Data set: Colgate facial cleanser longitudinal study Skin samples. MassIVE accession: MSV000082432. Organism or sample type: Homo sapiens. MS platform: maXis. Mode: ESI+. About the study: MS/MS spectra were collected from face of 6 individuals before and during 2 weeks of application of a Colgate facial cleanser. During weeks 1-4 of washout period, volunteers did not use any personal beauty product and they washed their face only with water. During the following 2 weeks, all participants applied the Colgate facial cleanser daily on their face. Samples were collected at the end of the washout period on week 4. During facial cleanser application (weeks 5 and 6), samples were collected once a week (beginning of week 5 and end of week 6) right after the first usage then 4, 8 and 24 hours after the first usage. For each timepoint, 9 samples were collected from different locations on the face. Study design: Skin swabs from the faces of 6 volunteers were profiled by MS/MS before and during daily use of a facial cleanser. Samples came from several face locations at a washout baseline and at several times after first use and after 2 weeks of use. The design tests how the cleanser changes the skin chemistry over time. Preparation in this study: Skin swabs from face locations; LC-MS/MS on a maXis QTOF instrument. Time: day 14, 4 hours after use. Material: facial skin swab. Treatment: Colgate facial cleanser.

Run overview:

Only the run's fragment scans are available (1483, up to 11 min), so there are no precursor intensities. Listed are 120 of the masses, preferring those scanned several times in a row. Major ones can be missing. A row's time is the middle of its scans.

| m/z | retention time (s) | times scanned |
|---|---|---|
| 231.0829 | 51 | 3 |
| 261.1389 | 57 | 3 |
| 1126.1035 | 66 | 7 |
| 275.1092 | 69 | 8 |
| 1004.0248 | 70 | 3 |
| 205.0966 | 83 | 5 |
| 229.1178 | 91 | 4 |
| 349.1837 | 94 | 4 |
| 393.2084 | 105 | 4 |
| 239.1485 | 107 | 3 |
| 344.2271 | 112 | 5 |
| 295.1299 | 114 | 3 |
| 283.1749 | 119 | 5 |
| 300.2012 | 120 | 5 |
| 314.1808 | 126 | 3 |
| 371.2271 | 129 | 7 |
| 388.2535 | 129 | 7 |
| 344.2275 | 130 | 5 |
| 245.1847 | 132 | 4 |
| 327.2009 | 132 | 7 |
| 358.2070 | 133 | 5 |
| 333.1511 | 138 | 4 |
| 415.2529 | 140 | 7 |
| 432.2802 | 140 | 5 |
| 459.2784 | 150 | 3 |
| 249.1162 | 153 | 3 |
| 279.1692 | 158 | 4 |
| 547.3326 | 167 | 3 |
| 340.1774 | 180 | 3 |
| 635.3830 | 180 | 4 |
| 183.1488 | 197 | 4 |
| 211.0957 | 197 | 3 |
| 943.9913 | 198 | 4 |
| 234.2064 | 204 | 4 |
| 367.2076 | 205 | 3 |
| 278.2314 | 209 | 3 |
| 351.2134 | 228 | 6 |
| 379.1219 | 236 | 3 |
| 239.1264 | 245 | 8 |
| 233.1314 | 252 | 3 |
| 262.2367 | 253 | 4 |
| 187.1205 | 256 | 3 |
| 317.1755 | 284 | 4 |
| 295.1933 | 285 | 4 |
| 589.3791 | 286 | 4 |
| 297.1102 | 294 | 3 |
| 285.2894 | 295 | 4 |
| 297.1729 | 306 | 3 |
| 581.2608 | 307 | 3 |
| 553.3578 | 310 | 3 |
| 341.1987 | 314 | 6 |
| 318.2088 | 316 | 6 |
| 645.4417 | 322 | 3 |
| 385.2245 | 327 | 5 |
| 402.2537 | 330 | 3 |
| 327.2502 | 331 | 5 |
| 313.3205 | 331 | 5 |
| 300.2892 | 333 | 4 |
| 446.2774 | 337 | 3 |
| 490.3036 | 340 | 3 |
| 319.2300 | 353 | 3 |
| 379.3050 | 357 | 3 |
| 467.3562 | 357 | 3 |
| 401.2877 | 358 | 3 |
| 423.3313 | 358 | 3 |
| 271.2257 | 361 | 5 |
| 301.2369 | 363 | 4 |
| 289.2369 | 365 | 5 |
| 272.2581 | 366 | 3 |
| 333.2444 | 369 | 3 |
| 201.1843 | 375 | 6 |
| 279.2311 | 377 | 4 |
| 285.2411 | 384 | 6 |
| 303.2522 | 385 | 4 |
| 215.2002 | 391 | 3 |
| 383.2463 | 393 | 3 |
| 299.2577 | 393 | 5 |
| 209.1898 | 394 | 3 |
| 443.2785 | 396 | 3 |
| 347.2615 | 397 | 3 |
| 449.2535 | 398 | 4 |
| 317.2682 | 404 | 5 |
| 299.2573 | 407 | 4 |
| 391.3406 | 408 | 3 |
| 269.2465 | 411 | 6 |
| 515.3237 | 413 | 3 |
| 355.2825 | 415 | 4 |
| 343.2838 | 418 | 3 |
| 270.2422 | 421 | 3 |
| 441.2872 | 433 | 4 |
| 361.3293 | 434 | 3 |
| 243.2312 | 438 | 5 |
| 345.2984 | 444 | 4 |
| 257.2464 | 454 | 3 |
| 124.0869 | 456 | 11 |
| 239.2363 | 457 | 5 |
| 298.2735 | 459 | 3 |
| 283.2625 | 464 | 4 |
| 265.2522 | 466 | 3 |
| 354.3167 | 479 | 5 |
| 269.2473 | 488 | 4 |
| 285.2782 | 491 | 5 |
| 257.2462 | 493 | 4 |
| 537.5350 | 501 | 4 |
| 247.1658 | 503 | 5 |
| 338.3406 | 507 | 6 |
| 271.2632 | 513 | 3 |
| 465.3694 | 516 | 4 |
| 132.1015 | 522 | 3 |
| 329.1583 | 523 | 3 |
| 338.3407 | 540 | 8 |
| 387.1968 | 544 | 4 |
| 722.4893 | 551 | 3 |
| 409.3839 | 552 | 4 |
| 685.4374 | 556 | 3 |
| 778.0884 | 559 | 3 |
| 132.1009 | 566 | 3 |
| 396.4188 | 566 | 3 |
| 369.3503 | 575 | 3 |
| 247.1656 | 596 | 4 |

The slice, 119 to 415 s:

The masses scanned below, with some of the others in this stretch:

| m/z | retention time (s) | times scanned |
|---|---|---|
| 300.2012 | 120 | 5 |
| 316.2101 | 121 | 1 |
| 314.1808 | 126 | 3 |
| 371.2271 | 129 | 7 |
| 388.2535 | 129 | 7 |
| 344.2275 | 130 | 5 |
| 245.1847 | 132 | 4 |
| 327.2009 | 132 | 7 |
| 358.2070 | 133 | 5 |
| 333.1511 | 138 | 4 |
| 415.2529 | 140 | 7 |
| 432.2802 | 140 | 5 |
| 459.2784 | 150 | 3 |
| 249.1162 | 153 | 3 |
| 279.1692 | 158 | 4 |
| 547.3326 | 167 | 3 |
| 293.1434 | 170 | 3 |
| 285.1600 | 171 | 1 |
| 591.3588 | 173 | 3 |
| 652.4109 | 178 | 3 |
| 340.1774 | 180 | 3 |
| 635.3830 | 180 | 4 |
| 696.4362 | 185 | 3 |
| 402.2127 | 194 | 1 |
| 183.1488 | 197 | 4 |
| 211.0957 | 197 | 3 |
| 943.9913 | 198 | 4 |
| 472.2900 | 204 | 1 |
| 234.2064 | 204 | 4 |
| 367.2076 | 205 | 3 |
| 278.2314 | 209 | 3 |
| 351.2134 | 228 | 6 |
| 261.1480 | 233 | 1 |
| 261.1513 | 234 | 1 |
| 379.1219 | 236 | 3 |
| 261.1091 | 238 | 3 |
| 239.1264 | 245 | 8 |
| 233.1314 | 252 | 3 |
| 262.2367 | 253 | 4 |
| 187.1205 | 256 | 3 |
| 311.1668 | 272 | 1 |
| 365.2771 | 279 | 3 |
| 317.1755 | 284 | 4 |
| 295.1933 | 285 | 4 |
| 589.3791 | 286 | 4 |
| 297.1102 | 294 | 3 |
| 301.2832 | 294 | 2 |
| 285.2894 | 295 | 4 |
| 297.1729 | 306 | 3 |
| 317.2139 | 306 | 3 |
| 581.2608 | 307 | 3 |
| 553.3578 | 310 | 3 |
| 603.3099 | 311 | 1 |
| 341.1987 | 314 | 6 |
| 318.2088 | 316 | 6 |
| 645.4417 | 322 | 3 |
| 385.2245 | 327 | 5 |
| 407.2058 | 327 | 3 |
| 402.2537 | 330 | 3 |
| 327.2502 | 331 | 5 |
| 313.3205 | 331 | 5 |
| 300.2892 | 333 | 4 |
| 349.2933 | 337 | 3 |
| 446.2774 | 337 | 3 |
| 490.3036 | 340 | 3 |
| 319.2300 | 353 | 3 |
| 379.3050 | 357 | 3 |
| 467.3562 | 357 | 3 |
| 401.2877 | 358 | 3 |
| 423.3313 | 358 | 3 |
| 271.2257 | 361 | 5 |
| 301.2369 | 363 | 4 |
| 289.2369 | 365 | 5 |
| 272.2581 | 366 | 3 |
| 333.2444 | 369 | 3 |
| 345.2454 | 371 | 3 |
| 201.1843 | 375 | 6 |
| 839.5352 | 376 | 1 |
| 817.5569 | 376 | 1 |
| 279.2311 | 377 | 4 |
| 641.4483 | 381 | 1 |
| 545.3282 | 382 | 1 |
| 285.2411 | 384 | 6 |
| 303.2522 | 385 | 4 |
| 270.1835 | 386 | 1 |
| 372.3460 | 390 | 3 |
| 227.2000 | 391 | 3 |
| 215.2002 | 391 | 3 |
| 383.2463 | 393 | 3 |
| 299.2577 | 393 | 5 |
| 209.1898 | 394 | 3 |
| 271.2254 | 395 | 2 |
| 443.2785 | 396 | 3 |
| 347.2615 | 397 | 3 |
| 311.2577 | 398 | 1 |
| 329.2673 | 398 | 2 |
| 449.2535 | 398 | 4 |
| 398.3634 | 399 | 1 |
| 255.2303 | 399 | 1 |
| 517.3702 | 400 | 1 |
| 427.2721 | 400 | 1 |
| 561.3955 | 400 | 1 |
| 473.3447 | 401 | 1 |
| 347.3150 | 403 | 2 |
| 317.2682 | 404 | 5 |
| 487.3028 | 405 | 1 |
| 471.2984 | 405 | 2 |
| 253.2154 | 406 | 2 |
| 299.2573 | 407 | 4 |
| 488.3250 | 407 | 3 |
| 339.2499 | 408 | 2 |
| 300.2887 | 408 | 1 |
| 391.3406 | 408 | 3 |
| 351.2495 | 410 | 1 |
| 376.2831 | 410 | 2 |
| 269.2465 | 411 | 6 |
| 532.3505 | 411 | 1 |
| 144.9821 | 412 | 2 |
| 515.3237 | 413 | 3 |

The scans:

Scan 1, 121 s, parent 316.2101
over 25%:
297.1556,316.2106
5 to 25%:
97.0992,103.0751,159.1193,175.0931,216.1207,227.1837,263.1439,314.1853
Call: Tentative composition C16H30NO5+. This scan alone may not settle the call.

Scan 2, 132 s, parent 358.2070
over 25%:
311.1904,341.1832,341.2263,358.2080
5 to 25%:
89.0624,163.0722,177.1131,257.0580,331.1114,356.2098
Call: Ion formula C15H28N5O5+; adduct and structure open. This scan alone may not settle the call.

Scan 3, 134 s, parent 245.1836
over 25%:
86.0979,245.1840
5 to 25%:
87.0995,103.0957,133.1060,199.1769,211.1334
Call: Tentative composition C12H25N2O3+. This scan alone may not settle the call.

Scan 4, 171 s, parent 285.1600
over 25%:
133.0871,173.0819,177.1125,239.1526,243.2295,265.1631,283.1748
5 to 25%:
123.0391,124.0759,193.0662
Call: Assigned product ions: 239.1526 C16H19N2+, 124.0759 C7H10NO+. Tentative composition C17H21N2O2+.

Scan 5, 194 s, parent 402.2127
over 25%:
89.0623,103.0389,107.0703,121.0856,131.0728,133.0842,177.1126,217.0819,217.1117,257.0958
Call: Small ions: 121.0856 C5H13O3+, 107.0703 C4H11O3+, 103.0389 C4H7O3+.

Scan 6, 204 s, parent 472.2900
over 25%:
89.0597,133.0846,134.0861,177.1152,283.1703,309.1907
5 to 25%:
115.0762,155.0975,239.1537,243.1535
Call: Small ions: 115.0762 C6H11O2+, 89.0597 C4H9O2+.

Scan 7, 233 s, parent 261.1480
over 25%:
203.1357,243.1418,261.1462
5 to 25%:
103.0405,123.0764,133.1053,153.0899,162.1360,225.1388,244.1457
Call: Tentative composition C16H21O3+. Some main peaks are unassigned, so the spectrum may be mixed.

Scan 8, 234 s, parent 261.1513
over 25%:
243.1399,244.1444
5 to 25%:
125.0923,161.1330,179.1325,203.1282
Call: Tentative formulas, best first: C13H25O3S+, score 0.30. Precursor loses H2O to 243.1399.

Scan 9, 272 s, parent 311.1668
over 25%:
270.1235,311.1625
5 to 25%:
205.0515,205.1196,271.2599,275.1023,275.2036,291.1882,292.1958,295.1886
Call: Tentative composition C15H28NaO3S+. This ion alone may not settle the call.

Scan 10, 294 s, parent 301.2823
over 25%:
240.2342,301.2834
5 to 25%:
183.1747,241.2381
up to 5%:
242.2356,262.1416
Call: Tentative composition C17H37N2O2+. This scan alone may not settle the call.

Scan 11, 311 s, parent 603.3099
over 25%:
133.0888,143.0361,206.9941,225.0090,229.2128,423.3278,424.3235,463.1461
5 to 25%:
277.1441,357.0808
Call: No annotation.

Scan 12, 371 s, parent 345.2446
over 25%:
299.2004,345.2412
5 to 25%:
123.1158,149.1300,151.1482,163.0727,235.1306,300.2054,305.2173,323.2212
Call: Tentative formulas, best first: C22H33O3+, score 0.16. Small ions: 151.1482 C11H19+.

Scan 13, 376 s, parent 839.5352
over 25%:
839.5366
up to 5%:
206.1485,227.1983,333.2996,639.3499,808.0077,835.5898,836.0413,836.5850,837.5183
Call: Tentative composition C40H80NaO16+. This ion alone may not settle the call.

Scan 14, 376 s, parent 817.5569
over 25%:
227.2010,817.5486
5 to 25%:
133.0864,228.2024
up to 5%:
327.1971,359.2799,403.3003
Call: Peaks explained: 403.3003 C29H39O+, 359.2799 C20H39O5+, 327.1971 C21H27O3+, 227.2010 C14H27O2+, 133.0864 C6H13O3+. Tentatively CCCCCCCCCCCC(=O)OCCOCCOCCOCCOCCOCCOCCOCCOCCOCCOCCOCCOCCOCCO or a related isomer (C40H80O16, [M+H]+).

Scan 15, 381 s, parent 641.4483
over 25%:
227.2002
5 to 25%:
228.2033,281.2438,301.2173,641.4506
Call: Assigned product ions: 301.2173 C20H29O2+, 227.2002 C14H27O2+. Likely CCCCCCCCCCCC(=O)OCCOCCOCCOCCOCCOCCOCCOCCOCCOCCO or a close isomer (C32H64O12, [M+H]+).

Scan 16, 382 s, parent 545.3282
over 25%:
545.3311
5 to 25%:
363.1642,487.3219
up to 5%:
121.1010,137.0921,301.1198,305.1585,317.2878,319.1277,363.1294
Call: Assigned product ions: 137.0921 C7H14NaO+, 121.1010 C9H13+. Likely polysorbate 20, CCCCCCCCCCCC(=O)OCCOCC(OCCO)C1OCC(OCCO)C1OCCO or a close isomer (C26H50O10, [M+Na]+).

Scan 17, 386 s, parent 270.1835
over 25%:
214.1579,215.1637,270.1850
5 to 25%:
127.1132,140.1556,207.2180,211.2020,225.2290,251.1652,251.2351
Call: Tentative composition C18H24NO+. This scan alone may not settle the call.

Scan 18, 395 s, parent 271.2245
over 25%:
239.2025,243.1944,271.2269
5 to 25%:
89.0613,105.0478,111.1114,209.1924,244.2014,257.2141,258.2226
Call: Tentative composition C16H31O3+. This scan alone may not settle the call.

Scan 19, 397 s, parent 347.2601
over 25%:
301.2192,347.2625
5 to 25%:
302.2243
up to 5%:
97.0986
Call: Tentative formulas, best first: C19H39O3S+, score 0.08. Precursor loses C2H6O to 301.2192.

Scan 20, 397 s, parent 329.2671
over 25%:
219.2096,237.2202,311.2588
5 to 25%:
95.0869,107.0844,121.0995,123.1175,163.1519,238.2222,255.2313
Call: Assigned ions: 311.2588 C19H35O3+, 237.2202 C16H29O+, 219.2096 C16H27+. Probably MG 16:1, C19H36O4, as [M+H]+.

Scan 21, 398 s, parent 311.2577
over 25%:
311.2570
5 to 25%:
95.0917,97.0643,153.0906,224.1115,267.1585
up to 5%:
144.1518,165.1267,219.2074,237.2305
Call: Fragments: 153.0906 C9H13O2+, 97.0643 C6H9O+. Tentative composition C19H35O3+.

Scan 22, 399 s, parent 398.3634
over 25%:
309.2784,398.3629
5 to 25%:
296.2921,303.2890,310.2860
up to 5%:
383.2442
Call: Peaks explained: 309.2784 C20H37O2+, 303.2890 C18H39O3+. Tentatively CCCCCCCCC=CCCCCCCCC(=O)OCC[N+](C)(C)CCO or a related isomer (C24H48NO3, [M]+). Likely class: Fatty Acyls.

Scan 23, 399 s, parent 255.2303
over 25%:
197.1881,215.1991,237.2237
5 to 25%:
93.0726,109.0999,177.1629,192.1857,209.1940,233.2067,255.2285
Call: Ion C16H31O2+, likely [M+H]+ of C16H30O2; structure open. This scan alone may not settle the call.

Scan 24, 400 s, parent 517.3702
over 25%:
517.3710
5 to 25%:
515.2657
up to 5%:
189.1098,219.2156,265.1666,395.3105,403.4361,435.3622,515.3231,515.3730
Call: Ion formula C26H54NaO8+; adduct and structure open. This ion alone may not settle the call.

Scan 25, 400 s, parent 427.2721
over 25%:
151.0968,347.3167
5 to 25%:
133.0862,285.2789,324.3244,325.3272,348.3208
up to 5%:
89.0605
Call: Fragment formulas: 347.3167 C20H43O4+, 151.0968 C6H15O4+, 133.0862 C6H13O3+. Tentatively 2-[2-(2-tetradecoxyethoxy)ethoxy]ethyl hydrogen sulfate, CCCCCCCCCCCCCCOCCOCCOCCOS(=O)(=O)O or a related isomer (C20H42O7S, [M+H]+).

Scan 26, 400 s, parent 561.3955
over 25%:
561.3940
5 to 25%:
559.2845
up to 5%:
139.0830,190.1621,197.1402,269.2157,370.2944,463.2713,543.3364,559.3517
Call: Ion formula C28H58NaO9+; adduct and structure open. This ion alone may not settle the call.

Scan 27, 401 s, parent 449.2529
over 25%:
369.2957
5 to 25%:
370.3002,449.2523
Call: Comes out with scan 25, and together they fit one molecule, C20H42O7S, as [M+H]+ there and [M+Na]+ here. Likely 2-[2-(2-tetradecoxyethoxy)ethoxy]ethyl hydrogen sulfate, CCCCCCCCCCCCCCOCCOCCOCCOS(=O)(=O)O or a close isomer (C20H42O7S, [M+Na]+). Likely class: Organic sulfuric acids and derivatives.

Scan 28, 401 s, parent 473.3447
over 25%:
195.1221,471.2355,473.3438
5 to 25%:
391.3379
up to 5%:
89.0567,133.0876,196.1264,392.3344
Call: Tentative composition C24H50NaO7+. This ion alone may not settle the call.

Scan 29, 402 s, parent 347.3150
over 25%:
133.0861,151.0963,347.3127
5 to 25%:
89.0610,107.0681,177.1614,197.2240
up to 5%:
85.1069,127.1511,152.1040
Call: Ion C20H43O4+, likely [M+H]+ of C20H42O4; structure open. This scan alone may not settle the call.
Structure candidates for C20H42O4 [M+H]+, most likely first: 2-[2-(2-tetradecoxyethoxy)ethoxy]ethanol, CCCCCCCCCCCCCCOCCOCCOCCO (31%); 2-[2-(2-tetradecan-7-yloxyethoxy)ethoxy]ethanol, CCCCCCCC(CCCCCC)OCCOCCOCCO (3%); something else (66%)

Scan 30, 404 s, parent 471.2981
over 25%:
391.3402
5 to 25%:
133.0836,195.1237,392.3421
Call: Peaks explained: 391.3402 C22H47O5+, 195.1237 C8H19O5+. Likely CCCCCCCCCCCCCCOCCOCCOCCOCCOS(=O)(=O)O or a close isomer (C22H46O8S, [M+H]+). Likely class: Organic sulfuric acids and derivatives.

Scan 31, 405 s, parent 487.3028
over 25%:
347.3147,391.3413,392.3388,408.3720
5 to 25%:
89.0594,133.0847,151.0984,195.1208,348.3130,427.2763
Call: Small ions: 89.0594 C4H9O2+.

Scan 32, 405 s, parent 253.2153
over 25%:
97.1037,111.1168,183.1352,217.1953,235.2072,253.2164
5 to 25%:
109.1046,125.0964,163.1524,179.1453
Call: Ion formula C16H29O2+; adduct and structure open. This scan alone may not settle the call.

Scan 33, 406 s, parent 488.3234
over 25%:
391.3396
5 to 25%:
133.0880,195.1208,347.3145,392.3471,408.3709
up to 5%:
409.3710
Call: Appears at about the same time as scan 30, and together they fit one molecule, C22H46O8S, as [M+H]+ there and [M+NH4]+ here. Fragment formulas: 391.3396 C22H47O5+, 347.3145 C20H43O4+. Tentatively CCCCCCCCCCCCCCOCCOCCOCCOCCOS(=O)(=O)O or a related isomer (C22H46O8S, [M+NH4]+). Likely class: Organic sulfuric acids and derivatives.

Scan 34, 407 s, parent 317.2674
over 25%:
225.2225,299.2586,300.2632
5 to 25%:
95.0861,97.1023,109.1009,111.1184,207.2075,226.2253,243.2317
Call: Assigned ions: 299.2586 C18H35O3+, 225.2225 C15H29O+. Probably MG 15:0, C18H36O4, as [M+H]+.

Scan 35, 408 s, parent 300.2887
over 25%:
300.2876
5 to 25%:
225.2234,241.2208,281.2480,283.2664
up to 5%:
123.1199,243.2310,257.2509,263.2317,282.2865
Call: Ion C18H38NO2+, likely [M+H]+ of C18H37NO2; structure open.

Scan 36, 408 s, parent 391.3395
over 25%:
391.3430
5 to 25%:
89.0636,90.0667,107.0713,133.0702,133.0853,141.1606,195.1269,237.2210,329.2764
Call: Tentative composition C22H47O5+. This scan alone may not settle the call.

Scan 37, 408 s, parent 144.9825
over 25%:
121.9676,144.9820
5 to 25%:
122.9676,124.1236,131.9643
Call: Tentative composition C5H2N2NaS+. This scan alone may not settle the call. Some main peaks are unassigned, so the spectrum may be mixed.

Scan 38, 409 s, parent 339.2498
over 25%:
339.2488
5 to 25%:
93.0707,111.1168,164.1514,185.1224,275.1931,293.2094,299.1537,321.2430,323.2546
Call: Comes out with scan 34, and together they fit one molecule, C18H36O4, as [M+H]+ there and [M+Na]+ here. From this scan alone: Tentative formulas, best first: C20H35O4+, score 0.40. Precursor loses C2H6O to 293.2094. Small ions: 111.1168 C8H15+, 93.0707 C7H9+.

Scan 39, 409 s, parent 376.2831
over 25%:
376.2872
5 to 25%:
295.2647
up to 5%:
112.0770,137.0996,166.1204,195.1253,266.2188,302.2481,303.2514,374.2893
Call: Fragment formulas: 302.2481 C20H32NO+, 295.2647 C19H35O2+. Tentative composition C23H38NO3+.

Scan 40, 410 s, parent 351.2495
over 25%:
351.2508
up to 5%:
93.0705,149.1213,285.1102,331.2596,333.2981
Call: Ion formula C19H36NaO4+; adduct and structure open. This ion alone may not settle the call.

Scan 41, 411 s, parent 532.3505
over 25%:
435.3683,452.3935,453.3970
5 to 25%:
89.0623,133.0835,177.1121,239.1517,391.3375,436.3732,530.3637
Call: Fragments: 435.3683 C24H51O6+, 177.1121 C8H17O4+. Tentatively CCCCCCCCCCCCCCOCCOCCOCCOCCOCCOS(=O)(=O)O or a related isomer (C24H50O9S, [M+NH4]+).

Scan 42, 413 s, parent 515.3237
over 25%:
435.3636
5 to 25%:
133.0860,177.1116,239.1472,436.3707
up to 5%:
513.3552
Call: Appears at about the same time as scan 41, and the two masses fit one molecule, C24H50O9S, as [M+NH4]+ there and [M+H]+ here. Assigned ions: 435.3636 C24H51O6+, 133.0860 C6H13O3+. Tentatively CCCCCCCCCCCCCCOCCOCCOCCOCCOCCOS(=O)(=O)O or a related isomer (C24H50O9S, [M+H]+). Likely class: Organic sulfuric acids and derivatives.

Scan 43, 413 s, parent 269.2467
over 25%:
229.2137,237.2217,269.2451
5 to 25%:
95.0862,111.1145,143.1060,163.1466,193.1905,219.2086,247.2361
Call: Assigned product ions: 237.2217 C16H29O+, 219.2086 C16H27+, 143.1060 C8H15O2+, 95.0862 C7H11+. Ion C17H33O2+, likely [M+H]+ of C17H32O2; structure open.

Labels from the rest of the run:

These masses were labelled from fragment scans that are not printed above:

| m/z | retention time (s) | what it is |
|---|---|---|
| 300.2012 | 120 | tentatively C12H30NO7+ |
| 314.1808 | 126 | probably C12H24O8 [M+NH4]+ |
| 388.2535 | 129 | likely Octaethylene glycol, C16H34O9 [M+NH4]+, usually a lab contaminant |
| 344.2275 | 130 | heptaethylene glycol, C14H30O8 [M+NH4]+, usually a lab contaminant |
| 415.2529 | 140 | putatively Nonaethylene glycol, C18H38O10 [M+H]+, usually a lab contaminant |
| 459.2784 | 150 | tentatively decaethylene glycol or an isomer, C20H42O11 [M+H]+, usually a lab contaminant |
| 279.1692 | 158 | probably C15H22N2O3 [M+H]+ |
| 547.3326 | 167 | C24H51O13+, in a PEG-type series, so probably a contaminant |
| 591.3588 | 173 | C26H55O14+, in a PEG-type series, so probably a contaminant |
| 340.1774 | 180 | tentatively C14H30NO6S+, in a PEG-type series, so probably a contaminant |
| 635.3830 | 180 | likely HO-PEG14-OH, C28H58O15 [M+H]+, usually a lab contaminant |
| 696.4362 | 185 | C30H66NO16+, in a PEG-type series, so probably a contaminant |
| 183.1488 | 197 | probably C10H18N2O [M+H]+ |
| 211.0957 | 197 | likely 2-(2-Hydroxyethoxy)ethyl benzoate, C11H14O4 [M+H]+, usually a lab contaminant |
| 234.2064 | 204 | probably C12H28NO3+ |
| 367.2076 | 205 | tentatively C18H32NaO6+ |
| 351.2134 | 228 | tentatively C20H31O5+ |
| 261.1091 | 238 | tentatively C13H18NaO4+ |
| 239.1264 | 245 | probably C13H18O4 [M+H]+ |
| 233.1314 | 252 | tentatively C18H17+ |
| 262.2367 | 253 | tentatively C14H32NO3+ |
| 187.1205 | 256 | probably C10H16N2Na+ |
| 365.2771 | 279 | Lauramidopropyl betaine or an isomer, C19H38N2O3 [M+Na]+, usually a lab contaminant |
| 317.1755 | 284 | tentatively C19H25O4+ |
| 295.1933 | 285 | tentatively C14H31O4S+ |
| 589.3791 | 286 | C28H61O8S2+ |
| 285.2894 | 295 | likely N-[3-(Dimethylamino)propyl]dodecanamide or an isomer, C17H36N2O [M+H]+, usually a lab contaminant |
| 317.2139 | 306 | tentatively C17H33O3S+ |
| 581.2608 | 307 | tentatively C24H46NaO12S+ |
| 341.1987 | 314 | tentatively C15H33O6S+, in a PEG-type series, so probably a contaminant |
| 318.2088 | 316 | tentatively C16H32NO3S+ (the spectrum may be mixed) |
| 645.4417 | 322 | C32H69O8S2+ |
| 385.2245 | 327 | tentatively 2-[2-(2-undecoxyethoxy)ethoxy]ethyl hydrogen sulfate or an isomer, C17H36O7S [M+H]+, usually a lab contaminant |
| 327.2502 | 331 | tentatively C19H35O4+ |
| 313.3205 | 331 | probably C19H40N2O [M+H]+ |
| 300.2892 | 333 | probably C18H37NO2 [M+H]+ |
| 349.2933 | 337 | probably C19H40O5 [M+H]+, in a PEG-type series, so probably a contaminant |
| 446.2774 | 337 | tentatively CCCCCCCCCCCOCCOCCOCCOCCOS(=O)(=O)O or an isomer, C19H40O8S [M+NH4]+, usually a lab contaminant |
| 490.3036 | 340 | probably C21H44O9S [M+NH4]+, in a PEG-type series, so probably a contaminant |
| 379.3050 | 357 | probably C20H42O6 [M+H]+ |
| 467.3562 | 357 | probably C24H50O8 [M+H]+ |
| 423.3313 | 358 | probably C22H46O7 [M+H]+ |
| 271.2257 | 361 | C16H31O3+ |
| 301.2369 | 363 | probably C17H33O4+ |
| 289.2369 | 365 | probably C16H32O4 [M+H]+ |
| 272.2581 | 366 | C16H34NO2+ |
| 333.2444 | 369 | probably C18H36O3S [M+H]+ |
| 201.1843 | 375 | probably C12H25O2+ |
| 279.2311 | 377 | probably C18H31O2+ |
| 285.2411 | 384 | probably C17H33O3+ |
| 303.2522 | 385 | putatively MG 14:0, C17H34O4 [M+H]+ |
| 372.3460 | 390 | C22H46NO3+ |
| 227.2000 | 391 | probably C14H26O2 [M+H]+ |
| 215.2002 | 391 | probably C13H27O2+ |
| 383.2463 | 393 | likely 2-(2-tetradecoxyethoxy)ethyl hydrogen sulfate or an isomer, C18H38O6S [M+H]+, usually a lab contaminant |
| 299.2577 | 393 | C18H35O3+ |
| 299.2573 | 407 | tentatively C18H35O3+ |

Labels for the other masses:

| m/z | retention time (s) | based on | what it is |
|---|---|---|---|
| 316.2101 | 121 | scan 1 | tentatively C16H30NO5+ |
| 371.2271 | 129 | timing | probably [M+H]+ of the molecule that gives 388.2535 (likely Octaethylene glycol), usually a lab contaminant |
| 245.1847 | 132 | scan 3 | tentatively C12H25N2O3+ |
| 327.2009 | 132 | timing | probably [M+H]+ of the molecule that gives 344.2275 (heptaethylene glycol), usually a lab contaminant |
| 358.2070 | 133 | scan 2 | probably C15H28N5O5+ |
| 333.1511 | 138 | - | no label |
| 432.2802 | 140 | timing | probably [M+NH4]+ of the molecule that gives 415.2529 (putatively Nonaethylene glycol), usually a lab contaminant |
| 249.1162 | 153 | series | likely an ethoxylated polymer, in a series with steps of C2H4O |
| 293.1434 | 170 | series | likely an ethoxylated polymer, in a series with steps of C2H4O |
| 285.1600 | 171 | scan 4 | tentatively C17H21N2O2+ |
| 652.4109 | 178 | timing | probably [M+NH4]+ of the molecule that gives 635.3830 (likely HO-PEG14-OH), usually a lab contaminant |
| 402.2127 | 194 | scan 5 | no label |
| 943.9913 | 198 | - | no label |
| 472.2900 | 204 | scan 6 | no label |
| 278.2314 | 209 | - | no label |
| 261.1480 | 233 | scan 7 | tentatively C16H21O3+ (the spectrum may be mixed) |
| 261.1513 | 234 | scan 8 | no label |
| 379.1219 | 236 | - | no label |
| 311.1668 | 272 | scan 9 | tentatively C15H28NaO3S+ |
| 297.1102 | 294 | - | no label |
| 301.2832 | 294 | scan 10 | tentatively C17H37N2O2+ |
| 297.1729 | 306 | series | likely an ethoxylated polymer, in a series with steps of C2H4O |
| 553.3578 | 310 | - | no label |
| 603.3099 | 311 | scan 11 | no label |
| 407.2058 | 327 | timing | probably [M+Na]+ of the molecule that gives 385.2245 (C17H36O7S), usually a lab contaminant |
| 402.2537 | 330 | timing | probably [M+NH4]+ of the molecule that gives 385.2245 (C17H36O7S), usually a lab contaminant |
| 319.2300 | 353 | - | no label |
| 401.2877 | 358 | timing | probably [M+Na]+ of the molecule that gives 379.3050 (C20H42O6) |
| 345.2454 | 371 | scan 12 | no label |
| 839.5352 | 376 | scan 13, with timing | probably [M+Na]+ of the molecule that gives 817.5569 (C40H80O16), usually a lab contaminant |
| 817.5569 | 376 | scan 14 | tentatively CCCCCCCCCCCC(=O)OCCOCCOCCOCCOCCOCCOCCOCCOCCOCCOCCOCCOCCOCCO or an isomer, C40H80O16 [M+H]+, usually a lab contaminant |
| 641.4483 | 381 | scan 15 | likely CCCCCCCCCCCC(=O)OCCOCCOCCOCCOCCOCCOCCOCCOCCOCCO or an isomer, C32H64O12 [M+H]+, usually a lab contaminant |
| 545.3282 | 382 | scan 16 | likely polysorbate 20 or an isomer, C26H50O10 [M+Na]+, usually a lab contaminant |
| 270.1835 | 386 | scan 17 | tentatively C18H24NO+ |
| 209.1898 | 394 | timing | probably [M+H-H2O]+ of the molecule that gives 227.2000 (C14H26O2) |
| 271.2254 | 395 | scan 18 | tentatively C16H31O3+ |
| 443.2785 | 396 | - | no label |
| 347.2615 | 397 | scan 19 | no label |
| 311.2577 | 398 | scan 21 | tentatively C19H35O3+ |
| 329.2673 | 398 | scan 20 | likely MG 16:1, C19H36O4 [M+H]+ |
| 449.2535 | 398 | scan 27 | likely 2-[2-(2-tetradecoxyethoxy)ethoxy]ethyl hydrogen sulfate or an isomer, C20H42O7S [M+Na]+, usually a lab contaminant |
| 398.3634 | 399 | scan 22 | tentatively CCCCCCCCC=CCCCCCCCC(=O)OCC[N+](C)(C)CCO or an isomer, C24H48NO3 [M]+, usually a lab contaminant |
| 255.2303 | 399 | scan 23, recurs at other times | probably C16H30O2 [M+H]+ (perhaps background, or a peak's tail) |
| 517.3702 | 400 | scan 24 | probably C26H54NaO8+ |
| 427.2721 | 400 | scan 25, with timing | probably [M+H]+ of the molecule that gives 449.2535 (C20H42O7S), usually a lab contaminant |
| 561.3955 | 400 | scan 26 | probably C28H58NaO9+ |
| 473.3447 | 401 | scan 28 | tentatively C24H50NaO7+ |
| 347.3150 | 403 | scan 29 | probably C20H42O4 [M+H]+ |
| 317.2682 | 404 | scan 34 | likely MG 15:0, C18H36O4 [M+H]+ |
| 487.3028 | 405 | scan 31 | no label |
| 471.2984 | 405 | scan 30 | likely CCCCCCCCCCCCCCOCCOCCOCCOCCOS(=O)(=O)O or an isomer, C22H46O8S [M+H]+, usually a lab contaminant |
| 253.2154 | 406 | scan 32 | probably C16H29O2+ |
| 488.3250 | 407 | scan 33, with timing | probably [M+NH4]+ of the molecule that gives 471.2984 (likely CCCCCCCCCCCCCCOCCOCCOCCOCCOS(=O)(=O)O or an isomer), usually a lab contaminant |
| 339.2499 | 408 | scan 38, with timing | probably [M+Na]+ of the molecule that gives 317.2682 (likely MG 15:0) |
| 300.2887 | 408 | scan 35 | probably C18H37NO2 [M+H]+ |
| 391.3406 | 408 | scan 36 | tentatively C22H47O5+ |
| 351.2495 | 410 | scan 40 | probably C19H36NaO4+ |
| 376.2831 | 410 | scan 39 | tentatively C23H38NO3+ |
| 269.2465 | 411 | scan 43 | probably C17H32O2 [M+H]+ |
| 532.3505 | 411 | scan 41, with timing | probably [M+NH4]+ of the molecule that gives 515.3237 (tentatively CCCCCCCCCCCCCCOCCOCCOCCOCCOCCOS(=O)(=O)O or an isomer), usually a lab contaminant |
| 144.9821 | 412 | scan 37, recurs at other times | tentatively C5H2N2NaS+ (the spectrum may be mixed) (perhaps background, or a peak's tail) |
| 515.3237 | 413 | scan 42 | tentatively CCCCCCCCCCCCCCOCCOCCOCCOCCOCCOS(=O)(=O)O or an isomer, C24H50O9S [M+H]+, usually a lab contaminant |

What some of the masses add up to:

- At 129 s, 2 masses probably come from one molecule, likely Octaethylene glycol (C16H34O9), usually a lab contaminant: 388.2535 [M+NH4]+ and 371.2271 [M+H]+.
- At 130 s, 2 masses probably come from one molecule, heptaethylene glycol (C14H30O8), usually a lab contaminant: 344.2275 [M+NH4]+ and 327.2009 [M+H]+.
- At 140 s, 2 masses probably come from one molecule, putatively Nonaethylene glycol (C18H38O10), usually a lab contaminant: 415.2529 [M+H]+ and 432.2802 [M+NH4]+.
- At 180 s, 2 masses probably come from one molecule, likely HO-PEG14-OH (C28H58O15), usually a lab contaminant: 635.3830 [M+H]+ and 652.4109 [M+NH4]+.
- At 327 s, 3 masses probably come from one molecule, tentatively 2-[2-(2-undecoxyethoxy)ethoxy]ethyl hydrogen sulfate or an isomer (C17H36O7S), usually a lab contaminant: 385.2245 [M+H]+, 407.2058 [M+Na]+ and 402.2537 [M+NH4]+.
- At 357 s, 2 masses probably come from one molecule, C20H42O6: 379.3050 [M+H]+ and 401.2877 [M+Na]+.
- At 376 s, 2 masses probably come from one molecule, tentatively CCCCCCCCCCCC(=O)OCCOCCOCCOCCOCCOCCOCCOCCOCCOCCOCCOCCOCCOCCO or an isomer (C40H80O16), usually a lab contaminant: 817.5569 [M+H]+ and 839.5352 [M+Na]+.
- At 391 s, 2 masses probably come from one molecule, C14H26O2: 227.2000 [M+H]+ and 209.1898 [M+H-H2O]+.
- At 398 s, 2 masses probably come from one molecule, likely 2-[2-(2-tetradecoxyethoxy)ethoxy]ethyl hydrogen sulfate or an isomer (C20H42O7S), usually a lab contaminant: 449.2535 [M+Na]+ and 427.2721 [M+H]+.
- At 404 s, 2 masses probably come from one molecule, likely MG 15:0 (C18H36O4): 317.2682 [M+H]+ and 339.2499 [M+Na]+.
- At 405 s, 2 masses probably come from one molecule, likely CCCCCCCCCCCCCCOCCOCCOCCOCCOS(=O)(=O)O or an isomer (C22H46O8S), usually a lab contaminant: 471.2984 [M+H]+ and 488.3250 [M+NH4]+.
- At 413 s, 2 masses probably come from one molecule, tentatively CCCCCCCCCCCCCCOCCOCCOCCOCCOCCOS(=O)(=O)O or an isomer (C24H50O9S), usually a lab contaminant: 515.3237 [M+H]+ and 532.3505 [M+NH4]+.